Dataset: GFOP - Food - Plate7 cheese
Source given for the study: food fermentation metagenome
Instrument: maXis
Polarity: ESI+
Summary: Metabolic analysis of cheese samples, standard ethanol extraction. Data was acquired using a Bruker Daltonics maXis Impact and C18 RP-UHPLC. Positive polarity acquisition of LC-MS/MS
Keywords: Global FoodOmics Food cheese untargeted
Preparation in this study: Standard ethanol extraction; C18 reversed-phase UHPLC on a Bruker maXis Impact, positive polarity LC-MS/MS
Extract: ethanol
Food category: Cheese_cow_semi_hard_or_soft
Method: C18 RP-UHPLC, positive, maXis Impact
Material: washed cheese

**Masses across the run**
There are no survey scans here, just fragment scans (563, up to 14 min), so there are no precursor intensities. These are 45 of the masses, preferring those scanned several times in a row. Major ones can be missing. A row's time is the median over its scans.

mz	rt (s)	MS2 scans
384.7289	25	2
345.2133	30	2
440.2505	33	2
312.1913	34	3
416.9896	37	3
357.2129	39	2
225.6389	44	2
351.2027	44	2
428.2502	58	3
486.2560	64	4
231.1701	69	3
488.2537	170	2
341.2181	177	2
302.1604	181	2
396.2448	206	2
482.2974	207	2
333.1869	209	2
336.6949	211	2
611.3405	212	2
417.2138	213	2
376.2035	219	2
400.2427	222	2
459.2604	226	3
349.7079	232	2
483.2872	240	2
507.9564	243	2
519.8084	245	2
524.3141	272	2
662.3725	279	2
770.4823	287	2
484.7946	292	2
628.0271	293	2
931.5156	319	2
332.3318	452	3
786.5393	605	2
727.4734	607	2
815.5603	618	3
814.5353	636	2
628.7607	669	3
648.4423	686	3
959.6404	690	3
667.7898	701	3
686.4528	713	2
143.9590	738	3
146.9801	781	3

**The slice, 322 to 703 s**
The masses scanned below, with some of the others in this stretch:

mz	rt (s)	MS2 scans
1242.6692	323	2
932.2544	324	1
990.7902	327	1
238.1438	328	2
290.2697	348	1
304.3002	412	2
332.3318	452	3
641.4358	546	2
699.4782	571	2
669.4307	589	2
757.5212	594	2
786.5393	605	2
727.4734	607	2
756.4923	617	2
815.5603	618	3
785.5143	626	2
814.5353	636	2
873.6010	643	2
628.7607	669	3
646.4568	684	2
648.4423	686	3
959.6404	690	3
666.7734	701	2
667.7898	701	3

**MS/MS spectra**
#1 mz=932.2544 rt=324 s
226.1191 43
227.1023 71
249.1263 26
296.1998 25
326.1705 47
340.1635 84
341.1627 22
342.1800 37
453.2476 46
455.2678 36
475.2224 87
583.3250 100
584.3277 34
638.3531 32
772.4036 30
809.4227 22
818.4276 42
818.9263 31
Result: Formula: undetermined. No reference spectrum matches.

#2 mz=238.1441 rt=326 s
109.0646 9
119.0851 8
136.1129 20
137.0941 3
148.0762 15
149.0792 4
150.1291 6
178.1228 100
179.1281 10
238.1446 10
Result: Ion C13H20NO3+, likely [M+H]+ of C13H19NO3; structure open. Estimated probability 0.86.
Peaks: 238.1446 C13H20NO3+ (precursor) | 178.1228 C11H16NO+ loss of C2H4O2 | 148.0762 C9H10NO+ loss of C4H10O2 | 119.0851 C9H11+ loss of C4H9NO3 | 109.0646 C7H9O+ loss of C6H11NO2

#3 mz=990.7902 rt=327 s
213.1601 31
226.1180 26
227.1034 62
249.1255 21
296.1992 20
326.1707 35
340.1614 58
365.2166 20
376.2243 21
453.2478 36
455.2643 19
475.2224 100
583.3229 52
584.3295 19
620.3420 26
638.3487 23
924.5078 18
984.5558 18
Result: Formula: undetermined. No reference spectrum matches.

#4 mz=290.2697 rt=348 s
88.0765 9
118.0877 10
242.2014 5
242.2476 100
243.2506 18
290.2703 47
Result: Formula candidates: C16H36NO3+, score 0.17. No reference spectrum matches.

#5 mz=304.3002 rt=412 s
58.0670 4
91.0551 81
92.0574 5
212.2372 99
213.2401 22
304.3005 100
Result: Ion formula C21H38N+; adduct and structure open. This scan alone may not settle the call.

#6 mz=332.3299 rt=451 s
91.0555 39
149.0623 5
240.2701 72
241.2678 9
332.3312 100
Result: Ion formula C23H42N+; adduct and structure open. This scan alone may not settle the call.

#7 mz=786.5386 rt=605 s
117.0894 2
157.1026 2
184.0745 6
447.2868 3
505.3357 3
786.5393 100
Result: Ion formula probably C46H77NO7P+. This scan alone may not settle the call. Estimated probability 0.68.

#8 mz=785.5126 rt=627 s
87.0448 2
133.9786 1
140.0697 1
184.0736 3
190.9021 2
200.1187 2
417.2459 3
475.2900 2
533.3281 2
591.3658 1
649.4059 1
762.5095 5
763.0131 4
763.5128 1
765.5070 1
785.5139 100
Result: Losses from the precursor: HF to 765.5070. Small ions: 87.0448 C4H7O2+. Formula: undetermined. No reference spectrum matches.

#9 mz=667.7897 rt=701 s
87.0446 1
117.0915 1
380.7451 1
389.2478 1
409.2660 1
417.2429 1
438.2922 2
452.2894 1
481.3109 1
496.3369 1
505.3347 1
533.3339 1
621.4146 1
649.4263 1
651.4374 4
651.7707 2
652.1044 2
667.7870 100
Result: Small ions: 117.0915 C6H13O2+, 87.0446 C4H7O2+. Formula: undetermined. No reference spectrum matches.

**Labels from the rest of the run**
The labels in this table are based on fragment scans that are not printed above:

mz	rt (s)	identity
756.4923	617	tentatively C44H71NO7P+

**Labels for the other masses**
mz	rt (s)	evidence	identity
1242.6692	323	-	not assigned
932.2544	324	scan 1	not assigned
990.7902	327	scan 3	not assigned
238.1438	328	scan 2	probably C13H19NO3 [M+H]+
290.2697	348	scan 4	not assigned
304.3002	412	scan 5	probably C21H38N+
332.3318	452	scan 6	probably C23H42N+
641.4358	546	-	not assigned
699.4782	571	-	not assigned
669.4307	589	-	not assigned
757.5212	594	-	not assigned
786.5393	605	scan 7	tentatively C46H77NO7P+
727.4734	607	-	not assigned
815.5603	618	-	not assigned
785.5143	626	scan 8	not assigned
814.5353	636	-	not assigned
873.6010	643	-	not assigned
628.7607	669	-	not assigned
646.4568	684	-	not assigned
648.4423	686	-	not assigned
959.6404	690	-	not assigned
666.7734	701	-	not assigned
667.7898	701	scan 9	not assigned